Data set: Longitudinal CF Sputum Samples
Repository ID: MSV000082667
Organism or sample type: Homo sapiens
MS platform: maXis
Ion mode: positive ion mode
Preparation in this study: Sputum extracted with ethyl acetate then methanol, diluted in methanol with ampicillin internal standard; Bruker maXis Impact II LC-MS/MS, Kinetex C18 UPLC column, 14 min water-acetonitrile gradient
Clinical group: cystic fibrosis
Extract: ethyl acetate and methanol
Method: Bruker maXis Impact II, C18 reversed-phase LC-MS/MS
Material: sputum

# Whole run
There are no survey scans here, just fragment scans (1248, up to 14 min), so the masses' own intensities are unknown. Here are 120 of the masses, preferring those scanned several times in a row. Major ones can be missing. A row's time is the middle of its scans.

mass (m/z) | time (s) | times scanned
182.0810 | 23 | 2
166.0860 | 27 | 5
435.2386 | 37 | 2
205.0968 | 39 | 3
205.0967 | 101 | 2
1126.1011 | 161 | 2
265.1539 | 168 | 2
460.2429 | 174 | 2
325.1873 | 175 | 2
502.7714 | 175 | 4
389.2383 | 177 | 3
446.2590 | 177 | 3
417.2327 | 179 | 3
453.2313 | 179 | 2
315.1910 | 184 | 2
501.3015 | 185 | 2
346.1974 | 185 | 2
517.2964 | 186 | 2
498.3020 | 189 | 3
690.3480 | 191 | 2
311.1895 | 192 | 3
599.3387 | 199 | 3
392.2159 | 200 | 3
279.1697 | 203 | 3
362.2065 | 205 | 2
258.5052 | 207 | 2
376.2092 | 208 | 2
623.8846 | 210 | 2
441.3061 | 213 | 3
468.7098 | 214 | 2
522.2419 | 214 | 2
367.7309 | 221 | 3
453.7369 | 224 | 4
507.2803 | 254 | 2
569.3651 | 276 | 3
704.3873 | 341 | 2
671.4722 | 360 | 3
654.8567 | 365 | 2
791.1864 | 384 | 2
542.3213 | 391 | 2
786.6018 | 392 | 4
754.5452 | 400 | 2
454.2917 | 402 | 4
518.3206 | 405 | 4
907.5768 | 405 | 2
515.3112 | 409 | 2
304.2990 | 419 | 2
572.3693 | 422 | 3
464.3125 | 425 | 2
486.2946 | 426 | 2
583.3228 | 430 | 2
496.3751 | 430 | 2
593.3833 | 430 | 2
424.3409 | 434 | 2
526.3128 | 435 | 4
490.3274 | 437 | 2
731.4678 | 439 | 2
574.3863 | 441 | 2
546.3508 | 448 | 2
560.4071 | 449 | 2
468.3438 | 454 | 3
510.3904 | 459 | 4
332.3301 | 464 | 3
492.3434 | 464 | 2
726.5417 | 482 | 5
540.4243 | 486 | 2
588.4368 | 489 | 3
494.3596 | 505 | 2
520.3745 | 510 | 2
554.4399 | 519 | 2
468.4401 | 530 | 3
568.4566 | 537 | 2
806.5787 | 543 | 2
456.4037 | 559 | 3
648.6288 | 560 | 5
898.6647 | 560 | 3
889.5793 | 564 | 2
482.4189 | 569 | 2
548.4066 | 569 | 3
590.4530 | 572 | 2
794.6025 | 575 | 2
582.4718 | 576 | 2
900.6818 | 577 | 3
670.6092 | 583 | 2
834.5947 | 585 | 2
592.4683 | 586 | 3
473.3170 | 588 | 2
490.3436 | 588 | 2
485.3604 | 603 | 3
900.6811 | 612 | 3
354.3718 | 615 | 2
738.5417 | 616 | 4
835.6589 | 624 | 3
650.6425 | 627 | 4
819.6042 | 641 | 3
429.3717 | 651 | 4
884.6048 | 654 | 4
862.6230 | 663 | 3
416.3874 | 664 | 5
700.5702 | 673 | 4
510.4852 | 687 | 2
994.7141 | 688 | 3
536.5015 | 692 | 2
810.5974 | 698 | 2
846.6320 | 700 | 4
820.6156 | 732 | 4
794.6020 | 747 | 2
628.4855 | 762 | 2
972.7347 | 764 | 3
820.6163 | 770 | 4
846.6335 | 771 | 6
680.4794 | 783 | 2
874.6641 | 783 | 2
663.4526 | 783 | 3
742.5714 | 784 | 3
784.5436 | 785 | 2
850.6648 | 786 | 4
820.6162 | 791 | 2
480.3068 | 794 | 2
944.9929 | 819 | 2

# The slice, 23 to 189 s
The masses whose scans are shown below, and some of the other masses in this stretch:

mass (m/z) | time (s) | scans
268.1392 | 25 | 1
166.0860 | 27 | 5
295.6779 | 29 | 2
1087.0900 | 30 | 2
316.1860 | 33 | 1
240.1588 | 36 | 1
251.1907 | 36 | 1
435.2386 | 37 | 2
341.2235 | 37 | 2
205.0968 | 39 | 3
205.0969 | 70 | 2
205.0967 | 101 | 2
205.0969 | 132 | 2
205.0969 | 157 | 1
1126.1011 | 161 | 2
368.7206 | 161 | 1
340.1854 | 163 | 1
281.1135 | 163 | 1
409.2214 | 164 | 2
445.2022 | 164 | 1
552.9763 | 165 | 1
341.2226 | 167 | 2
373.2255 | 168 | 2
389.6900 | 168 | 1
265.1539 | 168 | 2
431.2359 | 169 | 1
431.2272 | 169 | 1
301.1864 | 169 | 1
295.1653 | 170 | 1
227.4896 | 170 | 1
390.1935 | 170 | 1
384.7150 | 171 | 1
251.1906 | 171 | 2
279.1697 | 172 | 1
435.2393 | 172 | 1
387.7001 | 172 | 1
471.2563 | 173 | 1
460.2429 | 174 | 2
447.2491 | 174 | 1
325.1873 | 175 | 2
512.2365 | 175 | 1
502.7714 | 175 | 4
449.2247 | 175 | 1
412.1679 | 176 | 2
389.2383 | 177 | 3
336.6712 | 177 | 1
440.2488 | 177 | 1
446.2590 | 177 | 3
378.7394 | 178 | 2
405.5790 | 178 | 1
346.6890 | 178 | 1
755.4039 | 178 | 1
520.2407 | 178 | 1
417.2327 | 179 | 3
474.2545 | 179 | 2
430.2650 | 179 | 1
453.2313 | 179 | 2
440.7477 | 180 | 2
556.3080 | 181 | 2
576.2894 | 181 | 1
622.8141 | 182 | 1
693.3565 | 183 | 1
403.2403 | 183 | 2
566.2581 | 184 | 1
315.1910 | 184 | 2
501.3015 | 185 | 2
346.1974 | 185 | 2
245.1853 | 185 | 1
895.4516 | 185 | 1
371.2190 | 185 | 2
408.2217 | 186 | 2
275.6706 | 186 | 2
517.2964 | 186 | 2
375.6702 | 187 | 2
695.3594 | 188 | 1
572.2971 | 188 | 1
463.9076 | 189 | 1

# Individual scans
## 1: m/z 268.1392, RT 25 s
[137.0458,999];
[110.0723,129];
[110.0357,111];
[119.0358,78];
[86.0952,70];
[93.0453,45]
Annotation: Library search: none. Ranked ion formulas (unconfirmed): C11H18N5O3+ 0.13. Low-mass fragments fit 137.0458 C5H5N4O+.

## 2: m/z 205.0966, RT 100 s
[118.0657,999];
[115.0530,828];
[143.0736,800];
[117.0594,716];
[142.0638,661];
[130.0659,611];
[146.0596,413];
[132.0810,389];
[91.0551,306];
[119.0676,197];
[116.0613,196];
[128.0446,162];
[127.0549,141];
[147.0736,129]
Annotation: Ion C11H13N2O2+, likely [M+H]+ of C11H12N2O2; structure open. Estimated probability 0.80. Class: Indoles and derivatives. This scan alone may not settle the call.
Ranked candidates for C11H12N2O2 [M+H]+:
- Tryptophan, NC(Cc1c[nH]c2ccccc12)C(=O)O (0.13)
- something else (0.87)
Fragment ions:
- 91.0551: C7H7+
- 116.0613: C9H8+•
- 118.0657: C8H8N+ (C3H5NO2 lost)
- 127.0549: C10H7+ (CH6N2O2 lost)
- 130.0659: C9H8N+ (C2H5NO2 lost)
- 132.0810: C9H10N+ (C2H3NO2 lost)
- 143.0736: C10H9N+•
- 146.0596: C9H8NO+ (C2H5NO lost)

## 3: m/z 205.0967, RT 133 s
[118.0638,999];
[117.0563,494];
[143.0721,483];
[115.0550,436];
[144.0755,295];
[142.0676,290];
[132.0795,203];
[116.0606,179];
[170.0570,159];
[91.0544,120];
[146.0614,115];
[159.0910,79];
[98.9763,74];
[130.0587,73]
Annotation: Ion formula C11H13N2O2+; adduct and structure open. This scan alone may not settle the call.

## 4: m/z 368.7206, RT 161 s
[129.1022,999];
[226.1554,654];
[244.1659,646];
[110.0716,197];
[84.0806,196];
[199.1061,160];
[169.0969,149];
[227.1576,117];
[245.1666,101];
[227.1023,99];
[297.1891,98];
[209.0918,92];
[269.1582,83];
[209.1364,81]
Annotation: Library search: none. No formula scored well. Low-mass fragments fit 129.1022 C6H13N2O+, 84.0806 C5H10N+. Often a marker: 84.0806 (lysine or pipecolate immonium); isomers are possible.

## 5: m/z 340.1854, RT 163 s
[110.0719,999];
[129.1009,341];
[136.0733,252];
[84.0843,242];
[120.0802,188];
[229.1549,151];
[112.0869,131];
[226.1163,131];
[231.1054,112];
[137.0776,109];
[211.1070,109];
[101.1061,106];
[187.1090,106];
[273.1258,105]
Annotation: Ion formula probably C16H26N3O5+. Estimated probability 0.53.
Fragment ions:
- 110.0719: C5H8N3+
- 112.0869: C5H10N3+
- 120.0802: C8H10N+
- 211.1070: C10H15N2O3+
- 229.1549: C11H21N2O3+

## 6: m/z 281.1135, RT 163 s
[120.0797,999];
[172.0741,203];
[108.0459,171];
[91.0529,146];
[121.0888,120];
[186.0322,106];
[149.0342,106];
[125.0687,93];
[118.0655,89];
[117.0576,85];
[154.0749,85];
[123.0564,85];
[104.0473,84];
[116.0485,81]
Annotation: Ion C13H17N2O5+, likely [M+H]+ of C13H16N2O5; structure open. This scan alone may not settle the call. Estimated probability 0.78.
Ranked candidates for C13H16N2O5 [M+H]+:
- H-phe-asp-oh, NC(Cc1ccccc1)C(=O)NC(CC(=O)O)C(=O)O (0.26)
- Asp-Phe, NC(CC(=O)O)C(=O)NC(Cc1ccccc1)C(=O)O (0.14)
- something else (0.60)
Fragment ions:
- 116.0485: C8H6N+
- 118.0655: C8H8N+
- 120.0797: C8H10N+
- 121.0888: C8H11N+•
- 149.0342: C7H5N2O2+

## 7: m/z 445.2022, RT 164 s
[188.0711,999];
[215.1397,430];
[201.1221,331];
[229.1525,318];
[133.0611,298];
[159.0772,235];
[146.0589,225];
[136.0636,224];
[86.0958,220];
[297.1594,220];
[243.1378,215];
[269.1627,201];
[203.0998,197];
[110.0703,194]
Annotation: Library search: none. No formula scored well. Low-mass fragments fit 86.0958 C5H12N+.

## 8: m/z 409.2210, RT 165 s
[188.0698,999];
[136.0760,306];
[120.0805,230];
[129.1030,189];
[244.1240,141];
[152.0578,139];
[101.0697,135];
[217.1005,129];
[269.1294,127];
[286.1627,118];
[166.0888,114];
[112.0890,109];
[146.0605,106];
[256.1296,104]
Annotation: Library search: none. No formula scored well. Low-mass fragments fit 136.0760 C8H10NO+, 120.0805 C8H10N+. Often a marker: 136.0760 (tyrosine immonium), 120.0805 (phenylalanine immonium); isomers are possible.

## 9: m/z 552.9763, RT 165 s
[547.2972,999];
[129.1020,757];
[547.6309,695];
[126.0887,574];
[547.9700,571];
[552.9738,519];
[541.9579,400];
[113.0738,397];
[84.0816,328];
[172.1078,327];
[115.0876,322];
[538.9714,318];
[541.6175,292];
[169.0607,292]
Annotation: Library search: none. No formula scored well. Low-mass fragments fit 172.1078 C7H14N3O2+, 169.0607 C7H9N2O3+, 129.1020 C6H13N2O+.

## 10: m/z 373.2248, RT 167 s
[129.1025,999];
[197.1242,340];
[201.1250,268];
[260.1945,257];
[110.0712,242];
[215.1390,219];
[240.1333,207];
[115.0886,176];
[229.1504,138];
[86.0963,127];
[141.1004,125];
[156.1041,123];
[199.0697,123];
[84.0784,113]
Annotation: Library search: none. No formula scored well. Low-mass fragments fit 129.1025 C6H13N2O+, 110.0712 C5H8N3+, 86.0963 C5H12N+. Often a marker: 110.0712 (histidine immonium); isomers are possible.

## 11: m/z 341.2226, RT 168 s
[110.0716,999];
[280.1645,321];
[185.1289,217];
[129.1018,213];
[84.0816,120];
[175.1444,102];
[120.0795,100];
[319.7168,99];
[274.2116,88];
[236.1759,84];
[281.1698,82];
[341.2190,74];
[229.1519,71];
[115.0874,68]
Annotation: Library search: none. No formula scored well.

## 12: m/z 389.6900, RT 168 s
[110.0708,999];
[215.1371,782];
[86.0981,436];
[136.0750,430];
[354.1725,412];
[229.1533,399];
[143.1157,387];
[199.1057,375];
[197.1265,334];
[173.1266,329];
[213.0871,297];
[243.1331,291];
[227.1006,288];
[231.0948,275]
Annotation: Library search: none. No formula scored well. Low-mass fragments fit 110.0708 C5H8N3+. Often a marker: 110.0708 (histidine immonium); isomers are possible.

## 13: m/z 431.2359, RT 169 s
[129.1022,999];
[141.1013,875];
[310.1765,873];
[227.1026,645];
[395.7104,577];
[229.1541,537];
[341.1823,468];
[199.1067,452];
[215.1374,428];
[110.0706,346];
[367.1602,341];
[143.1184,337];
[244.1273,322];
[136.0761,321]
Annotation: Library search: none. Ranked ion formulas (unconfirmed): C19H32N6NaO4+ 0.30. Low-mass fragments fit 143.1184 C7H15N2O+, 136.0761 C8H10NO+, 129.1022 C6H13N2O+, 110.0706 C5H8N3+. Often a marker: 136.0761 (tyrosine immonium), 110.0706 (histidine immonium); isomers are possible.

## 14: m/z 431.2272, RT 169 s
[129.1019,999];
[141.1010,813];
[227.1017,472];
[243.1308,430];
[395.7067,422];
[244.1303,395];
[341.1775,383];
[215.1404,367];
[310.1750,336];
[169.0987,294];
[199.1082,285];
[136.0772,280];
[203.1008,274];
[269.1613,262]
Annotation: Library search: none. Ranked ion formulas (unconfirmed): C19H33N6NaO2P+ 0.15. Low-mass fragments fit 129.1019 C6H13N2O+.

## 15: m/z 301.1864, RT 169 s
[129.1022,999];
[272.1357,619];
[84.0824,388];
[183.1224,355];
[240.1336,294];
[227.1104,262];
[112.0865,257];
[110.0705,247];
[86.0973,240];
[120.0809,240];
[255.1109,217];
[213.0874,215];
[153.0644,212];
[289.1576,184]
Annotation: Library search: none. No formula scored well. Low-mass fragments fit 129.1022 C6H13N2O+, 120.0809 C8H10N+, 112.0865 C5H10N3+, 110.0705 C5H8N3+. Often a marker: 120.0809 (phenylalanine immonium), 110.0705 (histidine immonium); isomers are possible.

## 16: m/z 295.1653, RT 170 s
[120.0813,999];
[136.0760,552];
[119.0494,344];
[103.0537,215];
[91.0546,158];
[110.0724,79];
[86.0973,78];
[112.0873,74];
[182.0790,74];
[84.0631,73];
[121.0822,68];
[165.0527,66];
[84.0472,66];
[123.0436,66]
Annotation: Ion C15H23N2O4+, likely [M+H]+ of C15H22N2O4; structure open. Estimated probability 0.91. Class: Carboxylic acids and derivatives.
Fragment ions:
- 86.0973: C5H12N+
- 91.0546: C7H7+
- 103.0537: C8H7+
- 119.0494: C8H7O+
- 120.0813: C8H10N+
- 123.0436: C7H7O2+
- 136.0760: C8H10NO+

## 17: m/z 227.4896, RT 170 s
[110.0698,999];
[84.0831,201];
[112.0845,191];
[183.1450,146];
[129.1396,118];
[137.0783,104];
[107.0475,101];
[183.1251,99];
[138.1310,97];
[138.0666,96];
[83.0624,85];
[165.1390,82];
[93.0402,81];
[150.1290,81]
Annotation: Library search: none. No formula scored well.

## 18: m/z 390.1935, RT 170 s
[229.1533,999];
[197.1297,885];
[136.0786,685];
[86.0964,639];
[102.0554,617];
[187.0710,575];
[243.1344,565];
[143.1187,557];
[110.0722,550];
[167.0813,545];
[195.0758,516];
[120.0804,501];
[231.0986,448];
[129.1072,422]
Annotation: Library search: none. No formula scored well. Low-mass fragments fit 167.0813 C8H11N2O2+, 120.0804 C8H10N+, 102.0554 C4H8NO2+, 86.0964 C5H12N+. Often a marker: 120.0804 (phenylalanine immonium), 86.0964 (leucine or isoleucine immonium); isomers are possible.

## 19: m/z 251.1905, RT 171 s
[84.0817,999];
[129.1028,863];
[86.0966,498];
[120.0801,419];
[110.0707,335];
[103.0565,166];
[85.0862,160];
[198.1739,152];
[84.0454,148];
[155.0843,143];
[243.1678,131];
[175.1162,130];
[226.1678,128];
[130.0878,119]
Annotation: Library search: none. No formula scored well. Low-mass fragments fit 86.0966 C5H12N+. Often a marker: 86.0966 (leucine or isoleucine immonium); isomers are possible.

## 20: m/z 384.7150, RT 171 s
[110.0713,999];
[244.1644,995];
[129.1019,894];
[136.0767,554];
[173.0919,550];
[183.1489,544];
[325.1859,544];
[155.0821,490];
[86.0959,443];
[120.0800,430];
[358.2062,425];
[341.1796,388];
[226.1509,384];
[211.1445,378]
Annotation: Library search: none. No formula scored well. Low-mass fragments fit 173.0919 C7H13N2O3+, 129.1019 C6H13N2O+, 120.0800 C8H10N+, 110.0713 C5H8N3+, 86.0959 C5H12N+. Often a marker: 120.0800 (phenylalanine immonium), 110.0713 (histidine immonium), 86.0959 (leucine or isoleucine immonium); isomers are possible.

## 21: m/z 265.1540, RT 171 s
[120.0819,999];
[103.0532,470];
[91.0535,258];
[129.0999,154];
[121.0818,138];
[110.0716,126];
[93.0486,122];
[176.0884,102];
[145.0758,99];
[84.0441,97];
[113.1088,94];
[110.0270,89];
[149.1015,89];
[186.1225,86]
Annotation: Ion C14H21N2O3+, likely [M+H]+ of C14H20N2O3; structure open.

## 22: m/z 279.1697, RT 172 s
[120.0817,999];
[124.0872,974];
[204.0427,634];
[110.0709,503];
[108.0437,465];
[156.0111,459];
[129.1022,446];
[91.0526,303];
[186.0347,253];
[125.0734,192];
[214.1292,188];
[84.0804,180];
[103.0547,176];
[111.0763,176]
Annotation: Ion formula probably C15H23N2O3+.

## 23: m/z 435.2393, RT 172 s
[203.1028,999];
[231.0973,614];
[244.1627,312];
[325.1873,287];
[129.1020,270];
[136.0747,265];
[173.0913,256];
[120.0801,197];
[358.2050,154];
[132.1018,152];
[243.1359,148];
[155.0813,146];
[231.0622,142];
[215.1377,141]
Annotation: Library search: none. No formula scored well. Low-mass fragments fit 173.0913 C7H13N2O3+, 155.0813 C7H11N2O2+, 132.1018 C6H14NO2+, 129.1020 C6H13N2O+, 120.0801 C8H10N+. Often a marker: 120.0801 (phenylalanine immonium); isomers are possible.

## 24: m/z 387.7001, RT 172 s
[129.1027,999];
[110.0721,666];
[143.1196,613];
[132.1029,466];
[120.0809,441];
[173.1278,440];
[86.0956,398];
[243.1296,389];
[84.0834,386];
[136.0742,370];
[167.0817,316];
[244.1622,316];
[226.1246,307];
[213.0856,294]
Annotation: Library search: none. No formula scored well. Low-mass fragments fit 167.0817 C8H11N2O2+, 129.1027 C6H13N2O+, 120.0809 C8H10N+, 86.0956 C5H12N+. Often a marker: 120.0809 (phenylalanine immonium), 86.0956 (leucine or isoleucine immonium); isomers are possible.

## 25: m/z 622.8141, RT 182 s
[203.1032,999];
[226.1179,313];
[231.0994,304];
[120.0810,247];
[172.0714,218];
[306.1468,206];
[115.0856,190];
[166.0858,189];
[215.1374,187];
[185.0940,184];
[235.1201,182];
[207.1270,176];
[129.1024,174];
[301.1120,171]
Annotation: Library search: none. No formula scored well. Low-mass fragments fit 172.0714 C6H10N3O3+, 129.1024 C6H13N2O+, 120.0810 C8H10N+. Often a marker: 120.0810 (phenylalanine immonium); isomers are possible.

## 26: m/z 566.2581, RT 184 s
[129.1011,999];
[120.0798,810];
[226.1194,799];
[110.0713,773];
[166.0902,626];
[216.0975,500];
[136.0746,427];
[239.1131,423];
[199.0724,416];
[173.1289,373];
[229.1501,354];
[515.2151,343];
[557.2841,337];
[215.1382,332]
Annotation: Ion formula probably C27H37N5NaO7+. Another ion of the same compound would help confirm this. Estimated probability 0.64.
Fragment ions:
- 110.0713: C5H8N3+
- 120.0798: C8H10N+
- 173.1289: C8H17N2O2+
- 199.0724: C11H12NaO2+
- 215.1382: C10H19N2O3+
- 216.0975: C8H14N3O4+

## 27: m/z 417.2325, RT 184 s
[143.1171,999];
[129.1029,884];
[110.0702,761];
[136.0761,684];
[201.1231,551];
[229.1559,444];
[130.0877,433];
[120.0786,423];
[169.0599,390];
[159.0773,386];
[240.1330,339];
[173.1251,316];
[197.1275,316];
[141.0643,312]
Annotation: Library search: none. No formula scored well. Low-mass fragments fit 169.0599 C7H9N2O3+, 136.0761 C8H10NO+. Often a marker: 136.0761 (tyrosine immonium); isomers are possible.

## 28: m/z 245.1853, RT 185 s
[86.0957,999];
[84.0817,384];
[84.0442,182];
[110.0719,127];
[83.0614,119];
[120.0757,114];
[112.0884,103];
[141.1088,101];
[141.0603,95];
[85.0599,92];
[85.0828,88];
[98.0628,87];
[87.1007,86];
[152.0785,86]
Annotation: Ion C12H25N2O3+, likely [M+H]+ of C12H24N2O3; structure open. Estimated probability 0.74. Class: Carboxylic acids and derivatives.
Fragment ions:
- 84.0442: C4H6NO+
- 86.0957: C5H12N+

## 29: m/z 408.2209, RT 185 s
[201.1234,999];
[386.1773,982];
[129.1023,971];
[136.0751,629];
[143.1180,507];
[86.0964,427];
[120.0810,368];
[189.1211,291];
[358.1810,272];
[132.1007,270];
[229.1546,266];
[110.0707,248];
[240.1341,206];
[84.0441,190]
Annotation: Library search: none. No formula scored well. Low-mass fragments fit 143.1180 C7H15N2O+, 129.1023 C6H13N2O+, 120.0810 C8H10N+, 110.0707 C5H8N3+, 86.0964 C5H12N+, 84.0441 C4H6NO+. Often a marker: 120.0810 (phenylalanine immonium), 110.0707 (histidine immonium), 86.0964 (leucine or isoleucine immonium); isomers are possible.

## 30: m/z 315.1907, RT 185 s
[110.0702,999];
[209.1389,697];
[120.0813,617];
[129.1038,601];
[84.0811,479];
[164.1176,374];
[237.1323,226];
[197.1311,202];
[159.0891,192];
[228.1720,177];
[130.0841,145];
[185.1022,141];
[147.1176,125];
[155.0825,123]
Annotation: Ion formula probably C15H27N2O5+. This scan alone may not settle the call.

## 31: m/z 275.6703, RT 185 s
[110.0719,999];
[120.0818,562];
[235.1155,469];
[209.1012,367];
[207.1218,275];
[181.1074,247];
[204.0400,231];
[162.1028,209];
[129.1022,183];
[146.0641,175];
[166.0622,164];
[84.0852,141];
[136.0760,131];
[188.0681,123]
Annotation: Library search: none. No formula scored well.

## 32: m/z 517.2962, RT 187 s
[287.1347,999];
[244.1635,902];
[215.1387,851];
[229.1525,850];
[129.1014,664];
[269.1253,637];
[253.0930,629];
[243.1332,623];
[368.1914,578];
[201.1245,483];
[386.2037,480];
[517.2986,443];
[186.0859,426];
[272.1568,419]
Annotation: Ion C22H41N6O8+, likely [M+H]+ of C22H40N6O8; structure open. This scan alone may not settle the call. Estimated probability 0.84.
Fragment ions:
- 129.1014: C6H13N2O+
- 215.1387: C10H19N2O3+
- 243.1332: C11H19N2O4+
- 253.0930: C10H13N4O4+
- 272.1568: C7H22N5O6+
- 287.1347: C11H19N4O5+
- 368.1914: C16H26N5O5+
- 386.2037: C16H28N5O6+
- 517.2986: C22H41N6O8+ precursor

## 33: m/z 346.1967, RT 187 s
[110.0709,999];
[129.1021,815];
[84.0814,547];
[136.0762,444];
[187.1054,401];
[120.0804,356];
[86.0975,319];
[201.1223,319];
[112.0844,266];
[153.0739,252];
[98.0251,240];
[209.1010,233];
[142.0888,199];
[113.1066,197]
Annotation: Ion C15H28N3O6+, likely [M+H]+ of C15H27N3O6; structure open. This scan alone may not settle the call. Estimated probability 0.93.
Ranked candidates for C15H27N3O6 [M+H]+:
- Asp-Ile-Val, CCC(C)C(NC(=O)C(N)CC(=O)O)C(=O)NC(C(=O)O)C(C)C (0.13)
- Asp-Leu-Val, CC(C)CC(NC(=O)C(N)CC(=O)O)C(=O)NC(C(=O)O)C(C)C (0.11)
- something else (0.76)
Fragment ions:
- 84.0814: C5H10N+
- 110.0709: C5H8N3+
- 113.1066: C6H13N2+
- 120.0804: C8H10N+
- 129.1021: C6H13N2O+
- 136.0762: C8H10NO+
- 201.1223: C9H17N2O3+
- 209.1010: C8H17O6+

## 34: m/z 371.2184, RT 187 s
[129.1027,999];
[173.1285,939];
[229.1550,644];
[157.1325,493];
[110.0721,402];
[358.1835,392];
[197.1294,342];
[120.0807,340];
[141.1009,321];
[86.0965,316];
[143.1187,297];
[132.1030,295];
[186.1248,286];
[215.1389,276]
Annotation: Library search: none. No formula scored well. Low-mass fragments fit 173.1285 C8H17N2O2+, 129.1027 C6H13N2O+, 120.0807 C8H10N+, 86.0965 C5H12N+. Often a marker: 120.0807 (phenylalanine immonium), 86.0965 (leucine or isoleucine immonium); isomers are possible.

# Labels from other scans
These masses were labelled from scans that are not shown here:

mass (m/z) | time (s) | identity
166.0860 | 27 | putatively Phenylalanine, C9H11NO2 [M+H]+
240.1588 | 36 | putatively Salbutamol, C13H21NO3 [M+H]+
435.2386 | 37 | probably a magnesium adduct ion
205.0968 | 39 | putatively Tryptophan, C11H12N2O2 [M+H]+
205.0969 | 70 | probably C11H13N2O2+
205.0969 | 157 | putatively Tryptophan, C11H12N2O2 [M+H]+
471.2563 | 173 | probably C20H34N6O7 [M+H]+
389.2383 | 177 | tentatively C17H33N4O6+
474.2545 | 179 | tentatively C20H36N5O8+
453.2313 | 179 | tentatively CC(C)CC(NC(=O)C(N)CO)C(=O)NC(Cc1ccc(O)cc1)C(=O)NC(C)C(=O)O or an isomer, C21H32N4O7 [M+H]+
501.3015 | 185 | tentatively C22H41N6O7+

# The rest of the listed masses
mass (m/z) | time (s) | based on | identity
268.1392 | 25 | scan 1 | unassigned
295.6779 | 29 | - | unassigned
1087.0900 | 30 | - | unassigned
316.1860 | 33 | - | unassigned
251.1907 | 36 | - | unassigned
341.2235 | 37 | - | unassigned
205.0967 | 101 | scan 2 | probably C11H12N2O2 [M+H]+
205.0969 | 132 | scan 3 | probably C11H13N2O2+
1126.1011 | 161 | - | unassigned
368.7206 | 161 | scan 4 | unassigned
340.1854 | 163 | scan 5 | tentatively C16H26N3O5+
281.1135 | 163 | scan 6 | probably C13H16N2O5 [M+H]+
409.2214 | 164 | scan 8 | unassigned
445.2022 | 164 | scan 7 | unassigned
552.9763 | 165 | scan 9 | unassigned
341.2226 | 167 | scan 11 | unassigned
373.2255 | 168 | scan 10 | unassigned
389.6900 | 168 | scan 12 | unassigned
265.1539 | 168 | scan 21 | probably C14H20N2O3 [M+H]+
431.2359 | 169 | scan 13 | unassigned
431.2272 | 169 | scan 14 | unassigned
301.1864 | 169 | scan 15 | unassigned
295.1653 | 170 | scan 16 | probably C15H22N2O4 [M+H]+
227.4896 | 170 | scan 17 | unassigned
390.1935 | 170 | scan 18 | unassigned
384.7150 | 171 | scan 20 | unassigned
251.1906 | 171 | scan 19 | unassigned
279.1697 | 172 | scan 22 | tentatively C15H23N2O3+
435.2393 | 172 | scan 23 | unassigned
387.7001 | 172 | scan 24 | unassigned
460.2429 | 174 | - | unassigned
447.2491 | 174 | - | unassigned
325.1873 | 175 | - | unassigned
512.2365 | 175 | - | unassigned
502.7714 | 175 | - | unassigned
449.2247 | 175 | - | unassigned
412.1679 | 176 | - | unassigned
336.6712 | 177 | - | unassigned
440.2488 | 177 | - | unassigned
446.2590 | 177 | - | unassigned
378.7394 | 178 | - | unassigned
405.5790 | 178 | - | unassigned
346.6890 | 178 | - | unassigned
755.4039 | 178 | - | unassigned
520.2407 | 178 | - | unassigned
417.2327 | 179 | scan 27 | unassigned
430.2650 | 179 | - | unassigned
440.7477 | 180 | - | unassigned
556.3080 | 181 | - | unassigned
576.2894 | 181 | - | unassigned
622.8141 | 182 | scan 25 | unassigned
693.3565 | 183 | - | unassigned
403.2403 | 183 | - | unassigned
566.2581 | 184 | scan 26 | tentatively C27H37N5NaO7+
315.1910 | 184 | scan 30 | tentatively C15H27N2O5+
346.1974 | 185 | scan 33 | probably C15H27N3O6 [M+H]+
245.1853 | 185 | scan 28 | probably C12H24N2O3 [M+H]+
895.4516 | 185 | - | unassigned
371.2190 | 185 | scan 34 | unassigned
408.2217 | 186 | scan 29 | unassigned
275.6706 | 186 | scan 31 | unassigned
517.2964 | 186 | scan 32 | probably C22H40N6O8 [M+H]+
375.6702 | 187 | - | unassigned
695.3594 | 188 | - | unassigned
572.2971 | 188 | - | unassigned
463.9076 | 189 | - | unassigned